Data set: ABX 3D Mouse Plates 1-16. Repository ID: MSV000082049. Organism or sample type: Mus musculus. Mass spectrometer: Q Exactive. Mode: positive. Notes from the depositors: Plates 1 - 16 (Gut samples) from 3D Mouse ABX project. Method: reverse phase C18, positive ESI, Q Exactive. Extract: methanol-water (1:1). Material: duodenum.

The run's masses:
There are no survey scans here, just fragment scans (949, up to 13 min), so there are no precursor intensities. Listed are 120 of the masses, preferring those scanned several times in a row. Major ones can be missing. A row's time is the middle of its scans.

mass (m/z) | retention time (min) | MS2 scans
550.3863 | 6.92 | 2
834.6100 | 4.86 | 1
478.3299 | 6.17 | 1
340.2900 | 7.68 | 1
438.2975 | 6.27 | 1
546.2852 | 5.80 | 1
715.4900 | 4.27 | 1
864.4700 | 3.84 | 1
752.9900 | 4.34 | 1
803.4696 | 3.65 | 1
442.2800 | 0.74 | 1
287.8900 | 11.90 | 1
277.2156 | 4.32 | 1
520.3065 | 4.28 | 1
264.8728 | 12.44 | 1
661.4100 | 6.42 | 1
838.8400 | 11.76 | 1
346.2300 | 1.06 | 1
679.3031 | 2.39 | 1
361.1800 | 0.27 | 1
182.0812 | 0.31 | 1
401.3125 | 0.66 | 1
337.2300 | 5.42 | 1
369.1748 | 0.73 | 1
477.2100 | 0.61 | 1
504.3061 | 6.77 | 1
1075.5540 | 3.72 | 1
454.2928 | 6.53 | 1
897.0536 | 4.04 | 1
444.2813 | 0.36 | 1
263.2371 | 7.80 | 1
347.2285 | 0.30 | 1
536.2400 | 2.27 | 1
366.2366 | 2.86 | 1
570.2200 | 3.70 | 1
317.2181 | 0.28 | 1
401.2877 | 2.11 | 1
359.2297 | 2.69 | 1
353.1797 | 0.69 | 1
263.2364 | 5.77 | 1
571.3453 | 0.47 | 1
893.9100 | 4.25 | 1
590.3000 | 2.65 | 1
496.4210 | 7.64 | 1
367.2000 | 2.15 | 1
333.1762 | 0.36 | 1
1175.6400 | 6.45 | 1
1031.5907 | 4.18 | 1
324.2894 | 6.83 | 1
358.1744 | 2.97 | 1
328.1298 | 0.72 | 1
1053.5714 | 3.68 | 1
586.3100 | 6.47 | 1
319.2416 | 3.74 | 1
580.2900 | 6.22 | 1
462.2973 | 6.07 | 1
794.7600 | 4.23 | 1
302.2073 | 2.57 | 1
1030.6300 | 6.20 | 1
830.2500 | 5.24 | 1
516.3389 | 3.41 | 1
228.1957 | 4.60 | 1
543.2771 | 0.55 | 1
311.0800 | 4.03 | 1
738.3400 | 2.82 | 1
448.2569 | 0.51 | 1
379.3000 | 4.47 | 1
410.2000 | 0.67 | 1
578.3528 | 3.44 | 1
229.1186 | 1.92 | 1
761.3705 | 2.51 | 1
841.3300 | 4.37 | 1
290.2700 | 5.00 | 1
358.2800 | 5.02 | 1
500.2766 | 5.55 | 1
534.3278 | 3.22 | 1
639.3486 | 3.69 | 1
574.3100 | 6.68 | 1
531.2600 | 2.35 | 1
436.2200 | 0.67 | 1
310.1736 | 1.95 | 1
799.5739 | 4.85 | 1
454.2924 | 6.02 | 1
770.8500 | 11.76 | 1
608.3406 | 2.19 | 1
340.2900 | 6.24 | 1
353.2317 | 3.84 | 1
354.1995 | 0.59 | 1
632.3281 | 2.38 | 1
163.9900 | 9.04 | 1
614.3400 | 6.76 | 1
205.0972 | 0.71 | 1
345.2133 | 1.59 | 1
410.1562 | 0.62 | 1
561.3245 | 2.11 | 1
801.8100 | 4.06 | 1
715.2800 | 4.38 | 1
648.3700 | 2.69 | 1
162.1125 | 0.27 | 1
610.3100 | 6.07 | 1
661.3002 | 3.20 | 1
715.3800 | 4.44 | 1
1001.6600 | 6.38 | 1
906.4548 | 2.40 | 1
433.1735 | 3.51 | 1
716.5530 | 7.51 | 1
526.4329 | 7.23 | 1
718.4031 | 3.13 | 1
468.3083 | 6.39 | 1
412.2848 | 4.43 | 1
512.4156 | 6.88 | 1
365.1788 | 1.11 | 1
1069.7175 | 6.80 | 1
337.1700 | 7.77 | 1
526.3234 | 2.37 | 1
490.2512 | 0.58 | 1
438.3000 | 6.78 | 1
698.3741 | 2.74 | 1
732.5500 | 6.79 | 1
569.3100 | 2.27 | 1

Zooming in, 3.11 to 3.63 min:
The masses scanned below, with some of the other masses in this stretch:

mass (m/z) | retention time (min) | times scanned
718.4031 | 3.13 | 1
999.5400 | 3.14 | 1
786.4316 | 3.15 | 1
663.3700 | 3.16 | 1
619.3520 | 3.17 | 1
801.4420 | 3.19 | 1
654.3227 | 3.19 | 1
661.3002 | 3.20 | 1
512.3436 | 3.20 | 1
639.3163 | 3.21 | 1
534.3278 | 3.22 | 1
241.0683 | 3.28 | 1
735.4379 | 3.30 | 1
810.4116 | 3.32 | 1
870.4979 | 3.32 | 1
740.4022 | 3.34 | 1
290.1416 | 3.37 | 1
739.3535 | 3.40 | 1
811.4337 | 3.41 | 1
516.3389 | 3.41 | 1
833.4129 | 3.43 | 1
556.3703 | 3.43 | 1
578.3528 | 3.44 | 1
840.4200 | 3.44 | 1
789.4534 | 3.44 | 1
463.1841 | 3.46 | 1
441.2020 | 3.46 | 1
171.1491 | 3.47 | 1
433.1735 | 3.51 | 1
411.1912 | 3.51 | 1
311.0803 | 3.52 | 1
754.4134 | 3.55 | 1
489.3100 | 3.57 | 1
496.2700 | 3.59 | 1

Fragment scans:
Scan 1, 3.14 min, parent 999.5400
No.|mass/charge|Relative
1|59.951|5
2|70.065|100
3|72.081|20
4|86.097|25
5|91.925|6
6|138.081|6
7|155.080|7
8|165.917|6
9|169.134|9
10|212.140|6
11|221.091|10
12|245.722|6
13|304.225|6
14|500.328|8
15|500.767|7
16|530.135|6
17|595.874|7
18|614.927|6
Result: Tentative composition C54H75N6O12+. Another ion of the same compound would help confirm this. (p = 0.52).
Peaks:
  70.065 C4H8N+
  72.081 C4H10N+
  86.097 C5H12N+
  169.134 C9H17N2O+
  212.140 C10H18N3O2+

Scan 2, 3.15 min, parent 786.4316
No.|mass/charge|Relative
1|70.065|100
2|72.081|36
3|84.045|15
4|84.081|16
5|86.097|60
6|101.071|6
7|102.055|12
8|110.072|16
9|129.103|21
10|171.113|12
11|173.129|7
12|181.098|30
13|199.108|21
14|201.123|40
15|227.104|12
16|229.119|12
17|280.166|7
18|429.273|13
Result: Fragments with one fitting formula: 173.129 C8H17N2O2+, 171.113 C8H15N2O2+, 110.072 C5H8N3+, 102.055 C4H8NO2+, 101.071 C4H9N2O+, 86.097 C5H12N+, 84.081 C5H10N+, 84.045 C4H6NO+, 72.081 C4H10N+, 70.065 C4H8N+.

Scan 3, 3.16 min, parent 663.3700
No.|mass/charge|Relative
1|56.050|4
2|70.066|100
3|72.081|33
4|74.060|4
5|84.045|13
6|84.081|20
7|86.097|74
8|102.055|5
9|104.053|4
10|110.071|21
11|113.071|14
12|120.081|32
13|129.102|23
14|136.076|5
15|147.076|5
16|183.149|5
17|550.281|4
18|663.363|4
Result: Likely formula C30H52N6O9 ([M+Na]+, ion C30H52N6NaO9+). Another ion of the same compound would help confirm this. (p = 0.76).
Peaks:
  56.050 C3H6N+
  70.066 C4H8N+
  72.081 C4H10N+
  74.060 C3H8NO+
  84.045 C4H6NO+
  84.081 C5H10N+
  86.097 C5H12N+
  102.055 C4H8NO2+
  110.071 C5H8N3+
  113.071 C5H9N2O+
  120.081 C8H10N+
  136.076 C8H10NO+
  147.076 C5H11N2O3+
  183.149 C10H19N2O+
  663.363 C30H52N6NaO9+ precursor

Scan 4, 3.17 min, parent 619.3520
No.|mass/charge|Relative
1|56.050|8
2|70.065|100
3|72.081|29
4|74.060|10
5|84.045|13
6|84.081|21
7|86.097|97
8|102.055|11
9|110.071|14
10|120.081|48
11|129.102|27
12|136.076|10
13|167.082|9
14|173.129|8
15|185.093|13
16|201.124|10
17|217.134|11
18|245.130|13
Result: Fragments with one fitting formula: 173.129 C8H17N2O2+, 167.082 C8H11N2O2+, 136.076 C8H10NO+, 120.081 C8H10N+, 110.071 C5H8N3+, 102.055 C4H8NO2+, 86.097 C5H12N+, 84.081 C5H10N+, 84.045 C4H6NO+, 74.060 C3H8NO+, 72.081 C4H10N+, 70.065 C4H8N+, 56.050 C3H6N+.

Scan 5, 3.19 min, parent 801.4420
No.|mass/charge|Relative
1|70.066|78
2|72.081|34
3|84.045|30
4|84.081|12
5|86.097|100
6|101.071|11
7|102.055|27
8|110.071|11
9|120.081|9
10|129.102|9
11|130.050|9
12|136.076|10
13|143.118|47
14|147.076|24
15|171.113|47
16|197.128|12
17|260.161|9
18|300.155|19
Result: Fragments with one fitting formula: 171.113 C8H15N2O2+, 147.076 C5H11N2O3+, 143.118 C7H15N2O+, 136.076 C8H10NO+, 130.050 C5H8NO3+, 120.081 C8H10N+, 110.071 C5H8N3+, 102.055 C4H8NO2+, 101.071 C4H9N2O+, 86.097 C5H12N+, 84.081 C5H10N+, 84.045 C4H6NO+, 72.081 C4H10N+, 70.066 C4H8N+.

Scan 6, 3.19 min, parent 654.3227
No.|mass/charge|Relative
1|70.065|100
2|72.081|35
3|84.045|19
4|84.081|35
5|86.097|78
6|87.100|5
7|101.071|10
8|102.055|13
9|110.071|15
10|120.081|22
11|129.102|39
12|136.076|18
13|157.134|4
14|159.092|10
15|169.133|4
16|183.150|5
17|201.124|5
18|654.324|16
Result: Likely formula C30H45N7O8 ([M+Na]+, ion C30H45N7NaO8+). Another ion of the same compound would help confirm this. (p = 0.71).
Peaks:
  70.065 C4H8N+
  72.081 C4H10N+
  84.045 C4H6NO+
  84.081 C5H10N+
  86.097 C5H12N+
  101.071 C4H9N2O+
  102.055 C4H8NO2+
  110.071 C5H8N3+
  120.081 C8H10N+
  136.076 C8H10NO+
  159.092 C10H11N2+
  169.133 C9H17N2O+
  183.150 C10H19N2O+
  201.124 C9H17N2O3+
  654.324 C30H45N7NaO8+ precursor

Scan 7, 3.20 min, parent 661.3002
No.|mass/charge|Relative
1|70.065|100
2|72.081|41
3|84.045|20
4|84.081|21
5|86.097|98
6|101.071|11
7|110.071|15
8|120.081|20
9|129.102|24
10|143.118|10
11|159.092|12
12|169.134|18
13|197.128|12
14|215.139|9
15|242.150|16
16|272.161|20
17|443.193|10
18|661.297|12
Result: Likely formula C29H46N6O8S ([M+Na]+, ion C29H46N6NaO8S+). Another ion of the same compound would help confirm this. (p = 0.72).
Peaks:
  70.065 C4H8N+
  72.081 C4H10N+
  84.045 C4H6NO+
  84.081 C5H10N+
  86.097 C5H12N+
  101.071 C4H9N2O+
  110.071 C5H8N3+
  120.081 C8H10N+
  143.118 C7H15N2O+
  159.092 C10H11N2+
  169.134 C9H17N2O+
  197.128 C10H17N2O2+
  215.139 C10H19N2O3+
  242.150 C11H20N3O3+
  272.161 C12H22N3O4+
  661.297 C29H46N6NaO8S+ precursor

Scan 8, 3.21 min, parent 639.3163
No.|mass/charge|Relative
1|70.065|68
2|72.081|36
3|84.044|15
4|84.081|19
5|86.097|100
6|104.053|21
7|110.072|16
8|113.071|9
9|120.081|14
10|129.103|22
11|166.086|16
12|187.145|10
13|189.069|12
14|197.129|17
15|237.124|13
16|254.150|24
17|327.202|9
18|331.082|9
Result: Elutes with scan 7, and together they fit one molecule, C29H46N6O8S, as [M+Na]+ there and [M+H]+ here. That would make the ion C29H47N6O8S+.
Peaks:
  70.065 C4H8N+
  72.081 C4H10N+
  84.044 C4H6NO+
  84.081 C5H10N+
  86.097 C5H12N+
  104.053 C4H10NS+
  110.072 C5H8N3+
  113.071 C5H9N2O+
  120.081 C8H10N+
  166.086 C9H12NO2+
  187.145 C9H19N2O2+
  197.129 C10H17N2O2+
  237.124 C12H17N2O3+
  254.150 C12H20N3O3+
  327.202 C14H31O8+

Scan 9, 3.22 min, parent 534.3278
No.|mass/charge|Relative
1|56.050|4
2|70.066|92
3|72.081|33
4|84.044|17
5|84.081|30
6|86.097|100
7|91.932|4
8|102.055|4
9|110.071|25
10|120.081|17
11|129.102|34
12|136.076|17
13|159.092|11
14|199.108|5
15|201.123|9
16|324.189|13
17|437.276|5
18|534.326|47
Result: Tentative composition C25H45N5NaO6+. Another ion of the same compound would help confirm this. (p = 0.60).
Peaks:
  56.050 C3H6N+
  70.066 C4H8N+
  72.081 C4H10N+
  84.044 C4H6NO+
  84.081 C5H10N+
  86.097 C5H12N+
  102.055 C4H8NO2+
  110.071 C5H8N3+
  120.081 C8H10N+
  136.076 C8H10NO+
  159.092 C10H11N2+
  199.108 C9H15N2O3+
  201.123 C9H17N2O3+
  324.189 C14H27N3NaO4+
  437.276 C22H37N4O5+ loss of C3H8NNaO
  534.326 C25H45N5NaO6+ precursor

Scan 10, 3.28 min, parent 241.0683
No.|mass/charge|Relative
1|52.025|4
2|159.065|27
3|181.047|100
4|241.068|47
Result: [M+Na]+ of C9H14O6; probably triacetin, CC(=O)OCC(COC(C)=O)OC(C)=O or a near isomer. (p = 0.81).
Candidates for C9H14O6 [M+Na]+, with the chance of each:
  44% triacetin, CC(=O)OCC(COC(C)=O)OC(C)=O
  5% dimethyl 3-acetyloxypentanedioate, COC(=O)CC(CC(=O)OC)OC(C)=O
  51% not listed
Peaks:
  159.065 C7H11O4+ loss of C2H3NaO2
  181.047 C7H10NaO4+ loss of C2H4O2
  241.068 C9H14NaO6+ precursor

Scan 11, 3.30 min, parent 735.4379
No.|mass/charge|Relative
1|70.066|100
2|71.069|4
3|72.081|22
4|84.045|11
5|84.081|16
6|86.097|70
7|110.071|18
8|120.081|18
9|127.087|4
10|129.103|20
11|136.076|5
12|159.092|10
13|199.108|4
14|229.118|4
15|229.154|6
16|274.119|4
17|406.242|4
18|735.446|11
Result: Tentative composition C35H59N8O9+. Another ion of the same compound would help confirm this. (p = 0.63).
Peaks:
  70.066 C4H8N+
  72.081 C4H10N+
  84.045 C4H6NO+
  84.081 C5H10N+
  86.097 C5H12N+
  110.071 C5H8N3+
  120.081 C8H10N+
  127.087 C6H11N2O+
  136.076 C8H10NO+
  159.092 C10H11N2+
  199.108 C9H15N2O3+
  229.118 C10H17N2O4+
  274.119 C14H16N3O3+
  735.446 C35H59N8O9+ precursor

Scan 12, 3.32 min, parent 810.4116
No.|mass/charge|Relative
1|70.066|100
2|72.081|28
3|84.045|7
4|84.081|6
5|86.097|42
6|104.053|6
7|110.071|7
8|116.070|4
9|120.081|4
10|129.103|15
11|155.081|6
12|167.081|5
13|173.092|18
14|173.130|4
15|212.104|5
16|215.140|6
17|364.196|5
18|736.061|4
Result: Likely formula C37H57N9O10 ([M+Na]+, ion C37H57N9NaO10+). Another ion of the same compound would help confirm this. (p = 0.73).
Peaks:
  70.066 C4H8N+
  72.081 C4H10N+
  84.045 C4H6NO+
  84.081 C5H10N+
  86.097 C5H12N+
  110.071 C5H8N3+
  155.081 C7H11N2O2+
  167.081 C8H11N2O2+
  173.092 C7H13N2O3+

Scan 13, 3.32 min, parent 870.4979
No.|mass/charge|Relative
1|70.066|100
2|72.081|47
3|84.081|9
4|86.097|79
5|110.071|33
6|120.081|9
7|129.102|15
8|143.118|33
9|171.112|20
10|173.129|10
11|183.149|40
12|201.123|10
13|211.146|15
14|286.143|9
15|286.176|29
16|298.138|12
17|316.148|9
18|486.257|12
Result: Fragments with one fitting formula: 173.129 C8H17N2O2+, 143.118 C7H15N2O+, 120.081 C8H10N+, 110.071 C5H8N3+, 86.097 C5H12N+, 84.081 C5H10N+, 72.081 C4H10N+, 70.066 C4H8N+.

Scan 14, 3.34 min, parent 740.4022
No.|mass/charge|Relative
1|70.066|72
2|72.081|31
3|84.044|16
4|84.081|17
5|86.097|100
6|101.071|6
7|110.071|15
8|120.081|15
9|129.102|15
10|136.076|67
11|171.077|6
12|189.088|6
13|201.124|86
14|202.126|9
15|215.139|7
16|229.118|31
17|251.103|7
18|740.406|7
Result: Fragments with one fitting formula: 171.077 C7H11N2O3+, 136.076 C8H10NO+, 120.081 C8H10N+, 110.071 C5H8N3+, 101.071 C4H9N2O+, 86.097 C5H12N+, 84.081 C5H10N+, 84.044 C4H6NO+, 72.081 C4H10N+, 70.066 C4H8N+.

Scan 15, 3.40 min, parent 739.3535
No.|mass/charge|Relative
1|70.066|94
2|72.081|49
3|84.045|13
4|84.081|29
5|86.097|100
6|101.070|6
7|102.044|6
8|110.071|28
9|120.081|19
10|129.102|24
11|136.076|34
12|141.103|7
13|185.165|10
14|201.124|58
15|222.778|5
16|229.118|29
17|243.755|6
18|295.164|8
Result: Tentative composition C33H51N6O13+. This scan alone may not settle the call. (p = 0.78).
Peaks:
  70.066 C4H8N+
  72.081 C4H10N+
  84.045 C4H6NO+
  84.081 C5H10N+
  86.097 C5H12N+
  101.070 C4H9N2O+
  110.071 C5H8N3+
  120.081 C8H10N+
  136.076 C8H10NO+
  141.103 C7H13N2O+
  185.165 C10H21N2O+
  201.124 C9H17N2O3+
  229.118 C10H17N2O4+

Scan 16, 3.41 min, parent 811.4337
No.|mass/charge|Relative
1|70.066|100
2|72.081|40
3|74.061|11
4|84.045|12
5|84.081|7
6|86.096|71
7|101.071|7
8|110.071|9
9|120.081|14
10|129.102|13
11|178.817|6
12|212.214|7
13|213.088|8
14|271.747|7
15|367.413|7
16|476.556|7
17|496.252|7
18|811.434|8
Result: Likely formula C38H60N8O10 ([M+Na]+, ion C38H60N8NaO10+). (p = 0.87). Class: Polypeptides. Another ion of the same compound would help confirm this.
Peaks:
  70.066 C4H8N+
  72.081 C4H10N+
  74.061 C3H8NO+
  84.045 C4H6NO+
  84.081 C5H10N+
  86.096 C5H12N+
  101.071 C4H9N2O+
  110.071 C5H8N3+
  120.081 C8H10N+
  811.434 C38H60N8NaO10+ precursor

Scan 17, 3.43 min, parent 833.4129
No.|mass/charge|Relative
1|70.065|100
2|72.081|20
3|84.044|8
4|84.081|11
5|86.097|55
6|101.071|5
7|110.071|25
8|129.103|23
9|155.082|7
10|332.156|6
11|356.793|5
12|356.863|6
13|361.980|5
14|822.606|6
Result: Comes out with scan 16, and together they fit one molecule, C38H60N8O10, as [M+Na]+ there and [M+2Na-H]+ here. From this scan alone: Fragments with one fitting formula: 155.082 C7H11N2O2+, 110.071 C5H8N3+, 86.097 C5H12N+, 84.081 C5H10N+, 84.044 C4H6NO+, 72.081 C4H10N+, 70.065 C4H8N+.

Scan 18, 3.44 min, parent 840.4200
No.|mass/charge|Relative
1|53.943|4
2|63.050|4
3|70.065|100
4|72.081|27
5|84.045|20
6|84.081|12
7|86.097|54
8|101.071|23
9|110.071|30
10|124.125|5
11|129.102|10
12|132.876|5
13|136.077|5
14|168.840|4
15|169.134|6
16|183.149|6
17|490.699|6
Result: Fragments with one fitting formula: 169.134 C9H17N2O+, 110.071 C5H8N3+, 101.071 C4H9N2O+, 86.097 C5H12N+, 84.081 C5H10N+, 84.045 C4H6NO+, 72.081 C4H10N+, 70.065 C4H8N+.

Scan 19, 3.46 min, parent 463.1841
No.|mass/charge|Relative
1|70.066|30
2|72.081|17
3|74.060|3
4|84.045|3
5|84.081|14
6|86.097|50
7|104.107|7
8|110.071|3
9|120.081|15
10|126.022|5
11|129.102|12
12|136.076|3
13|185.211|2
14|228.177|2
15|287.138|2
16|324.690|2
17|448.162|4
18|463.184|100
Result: Tentatively Diferuloyl putrescine, COc1cc(C=CC(=O)NCCCCNC(=O)C=Cc2ccc(O)c(OC)c2)ccc1O (C24H28N2O6, [M+Na]+). (p = 0.66).
Candidates for C24H28N2O6 [M+Na]+, with the chance of each:
  66% Diferuloyl putrescine, COc1cc(C=CC(=O)NCCCCNC(=O)C=Cc2ccc(O)c(OC)c2)ccc1O
  5% COc1ccc(C=CC(=O)NCCCCNC(=O)C=Cc2ccc(OC)c(O)c2)cc1O
  29% not listed
Peaks:
  70.066 C4H8N+
  72.081 C4H10N+
  74.060 C3H8NO+
  84.045 C4H6NO+
  84.081 C5H10N+
  86.097 C5H12N+
  104.107 C5H14NO+
  120.081 C8H10N+
  136.076 C8H10NO+
  287.138 C14H20N2NaO3+ loss of C10H8O3
  463.184 C24H28N2NaO6+ precursor

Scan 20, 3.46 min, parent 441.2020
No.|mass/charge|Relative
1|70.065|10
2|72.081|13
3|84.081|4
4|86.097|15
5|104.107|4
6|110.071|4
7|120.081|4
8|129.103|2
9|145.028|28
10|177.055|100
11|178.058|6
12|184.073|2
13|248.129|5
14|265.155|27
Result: Comes out with scan 19, and together they fit one molecule, C24H28N2O6, as [M+Na]+ there and [M+H]+ here. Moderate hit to Diferuloyl putrescine, c1c(C=CC(=O)NCCCCNC(=O)C=Cc2ccc(O)c(OC)c2)ccc(O)c1OC; C24H28N2O6 as [M+H]+. The formula is firmer than the structure.
Peaks:
  145.028 C9H5O2+
  177.055 C10H9O3+
  248.129 C14H18NO3+ loss of C10H11NO3
  265.155 C14H21N2O3+ loss of C10H8O3

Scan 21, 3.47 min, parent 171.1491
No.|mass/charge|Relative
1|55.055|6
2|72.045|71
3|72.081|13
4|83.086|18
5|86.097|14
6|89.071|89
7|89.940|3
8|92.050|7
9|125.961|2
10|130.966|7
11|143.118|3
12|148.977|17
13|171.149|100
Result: Likely formula C9H18N2O ([M+H]+, ion C9H19N2O+). (p = 0.88).
Candidates for C9H18N2O [M+H]+, with the chance of each:
  27% 3-Cyclohexyl-1,1-dimethylurea, CN(C)C(=O)NC1CCCCC1
  73% not listed
Peaks:
  55.055 C4H7+ loss of C5H12N2O
  72.045 C3H6NO+ loss of C6H13N
  72.081 C4H10N+ loss of C5H9NO
  83.086 C6H11+ loss of C3H8N2O
  86.097 C5H12N+ loss of C4H7NO
  89.071 C3H9N2O+ loss of C6H10
  92.050 C6H6N+
  171.149 C9H19N2O+ precursor

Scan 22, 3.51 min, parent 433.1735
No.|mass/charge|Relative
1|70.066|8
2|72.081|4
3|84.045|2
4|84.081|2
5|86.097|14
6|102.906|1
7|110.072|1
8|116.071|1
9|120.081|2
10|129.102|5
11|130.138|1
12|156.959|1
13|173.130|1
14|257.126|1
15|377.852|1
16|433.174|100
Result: Tentative composition C23H26N2NaO5+. (p = 0.70).
Peaks:
  70.066 C4H8N+
  72.081 C4H10N+
  84.045 C4H6NO+
  84.081 C5H10N+
  86.097 C5H12N+
  116.071 C5H10NO2+
  120.081 C8H10N+
  257.126 C13H18N2NaO2+ loss of C10H8O3
  433.174 C23H26N2NaO5+ precursor

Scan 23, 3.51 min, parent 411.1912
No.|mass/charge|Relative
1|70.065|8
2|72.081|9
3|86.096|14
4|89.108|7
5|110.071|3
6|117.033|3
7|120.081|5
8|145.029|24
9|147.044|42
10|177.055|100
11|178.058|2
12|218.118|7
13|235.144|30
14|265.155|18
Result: [M+H]+ of C23H26N2O5, probably COc1cc(C=CC(=O)NCCCCNC(=O)C=Cc2ccc(O)cc2)ccc1O. (p = 0.72).
Candidates for C23H26N2O5 [M+H]+, with the chance of each:
  72% COc1cc(C=CC(=O)NCCCCNC(=O)C=Cc2ccc(O)cc2)ccc1O
  4% Coumaroyl feruloylputrescine, COc1cc(C=CC(=O)N(CCCCN)C(=O)C=Cc2ccc(O)cc2)ccc1O
  24% not listed
Peaks:
  70.065 C4H8N+
  72.081 C4H10N+
  86.096 C5H12N+
  89.108 C4H13N2+
  120.081 C8H10N+
  145.029 C9H5O2+
  147.044 C9H7O2+ coumaroyl acylium
  177.055 C10H9O3+ feruloyl acylium
  218.118 C13H16NO2+ loss of C10H11NO3
  235.144 C13H19N2O2+ loss of C10H8O3
  265.155 C14H21N2O3+ loss of C9H6O2

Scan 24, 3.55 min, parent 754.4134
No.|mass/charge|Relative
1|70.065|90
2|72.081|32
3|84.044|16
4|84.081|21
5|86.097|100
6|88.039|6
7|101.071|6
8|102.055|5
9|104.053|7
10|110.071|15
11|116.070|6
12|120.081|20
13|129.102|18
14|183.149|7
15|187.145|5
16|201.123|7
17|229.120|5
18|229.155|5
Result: Likely formula C36H57N7O9 ([M+Na]+, ion C36H57N7NaO9+). Another ion of the same compound would help confirm this. (p = 0.72).
Peaks:
  70.065 C4H8N+
  72.081 C4H10N+
  84.044 C4H6NO+
  84.081 C5H10N+
  86.097 C5H12N+
  88.039 C3H6NO2+
  101.071 C4H9N2O+
  102.055 C4H8NO2+
  110.071 C5H8N3+
  116.070 C5H10NO2+
  120.081 C8H10N+
  183.149 C10H19N2O+
  187.145 C9H19N2O2+
  201.123 C9H17N2O3+
  229.155 C11H21N2O3+

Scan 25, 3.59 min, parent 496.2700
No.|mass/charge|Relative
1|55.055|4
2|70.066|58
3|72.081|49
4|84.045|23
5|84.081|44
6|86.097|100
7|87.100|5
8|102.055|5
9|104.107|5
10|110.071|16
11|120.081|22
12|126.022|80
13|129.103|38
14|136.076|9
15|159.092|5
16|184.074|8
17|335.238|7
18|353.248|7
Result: Fragments with one fitting formula: 136.076 C8H10NO+, 120.081 C8H10N+, 110.071 C5H8N3+, 86.097 C5H12N+, 84.081 C5H10N+, 84.045 C4H6NO+, 72.081 C4H10N+, 70.066 C4H8N+.

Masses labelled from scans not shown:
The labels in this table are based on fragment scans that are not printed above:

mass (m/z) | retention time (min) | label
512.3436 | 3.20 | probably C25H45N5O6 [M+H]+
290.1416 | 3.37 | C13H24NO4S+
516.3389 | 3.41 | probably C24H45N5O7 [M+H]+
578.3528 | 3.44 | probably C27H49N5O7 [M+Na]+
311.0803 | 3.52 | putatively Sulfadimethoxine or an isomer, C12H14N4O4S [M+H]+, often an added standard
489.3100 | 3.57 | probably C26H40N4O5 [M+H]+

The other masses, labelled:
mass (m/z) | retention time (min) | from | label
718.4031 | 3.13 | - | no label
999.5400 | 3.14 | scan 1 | tentatively C54H75N6O12+
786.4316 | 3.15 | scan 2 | no label
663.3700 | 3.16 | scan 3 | probably C30H52N6O9 [M+Na]+
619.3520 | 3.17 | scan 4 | no label
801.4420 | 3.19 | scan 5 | no label
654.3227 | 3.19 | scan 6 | probably C30H45N7O8 [M+Na]+
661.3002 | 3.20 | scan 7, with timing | probably [M+Na]+ of the molecule that gives 639.3163 (C29H46N6O8S)
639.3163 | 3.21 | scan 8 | probably C29H46N6O8S [M+H]+
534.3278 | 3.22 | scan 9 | tentatively C25H45N5NaO6+
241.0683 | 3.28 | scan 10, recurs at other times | likely triacetin or an isomer, C9H14O6 [M+Na]+ (perhaps background, or a peak's tail)
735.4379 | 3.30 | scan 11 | tentatively C35H59N8O9+
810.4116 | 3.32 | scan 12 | probably C37H57N9O10 [M+Na]+
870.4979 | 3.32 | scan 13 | no label
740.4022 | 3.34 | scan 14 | no label
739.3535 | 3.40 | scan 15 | tentatively C33H51N6O13+
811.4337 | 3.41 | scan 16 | probably C38H60N8O10 [M+Na]+
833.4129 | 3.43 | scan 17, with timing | probably [M+2Na-H]+ of the molecule that gives 811.4337 (C38H60N8O10)
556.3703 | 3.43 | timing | probably [M+H]+ of the molecule that gives 578.3528 (C27H49N5O7)
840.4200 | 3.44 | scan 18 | no label
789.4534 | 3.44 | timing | probably [M+H]+ of the molecule that gives 811.4337 (C38H60N8O10)
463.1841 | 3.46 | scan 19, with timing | probably [M+Na]+ of the molecule that gives 441.2020 (tentatively Diferuloyl putrescine or an isomer)
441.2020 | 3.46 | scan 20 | tentatively Diferuloyl putrescine or an isomer, C24H28N2O6 [M+H]+
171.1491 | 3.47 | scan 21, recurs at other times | probably C9H18N2O [M+H]+ (perhaps background, or a peak's tail)
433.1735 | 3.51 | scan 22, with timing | probably [M+Na]+ of the molecule that gives 411.1912 (C23H26N2O5)
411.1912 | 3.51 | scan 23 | likely COc1cc(C=CC(=O)NCCCCNC(=O)C=Cc2ccc(O)cc2)ccc1O, C23H26N2O5 [M+H]+
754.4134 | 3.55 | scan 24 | probably C36H57N7O9 [M+Na]+
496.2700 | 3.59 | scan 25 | no label

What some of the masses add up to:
- At 3.21 min, 2 masses probably come from one molecule, C29H46N6O8S: 639.3163 [M+H]+ and 661.3002 [M+Na]+.
- At 3.41 min, 3 masses probably come from one molecule, C38H60N8O10: 811.4337 [M+Na]+, 789.4534 [M+H]+ and 833.4129 [M+2Na-H]+.
- At 3.44 min, 2 masses probably come from one molecule, C27H49N5O7: 578.3528 [M+Na]+ and 556.3703 [M+H]+.
- At 3.46 min, 2 masses probably come from one molecule, tentatively Diferuloyl putrescine or an isomer (C24H28N2O6): 441.2020 [M+H]+ and 463.1841 [M+Na]+.
- At 3.51 min, 2 masses probably come from one molecule, likely COc1cc(C=CC(=O)NCCCCNC(=O)C=Cc2ccc(O)cc2)ccc1O (C23H26N2O5): 411.1912 [M+H]+ and 433.1735 [M+Na]+.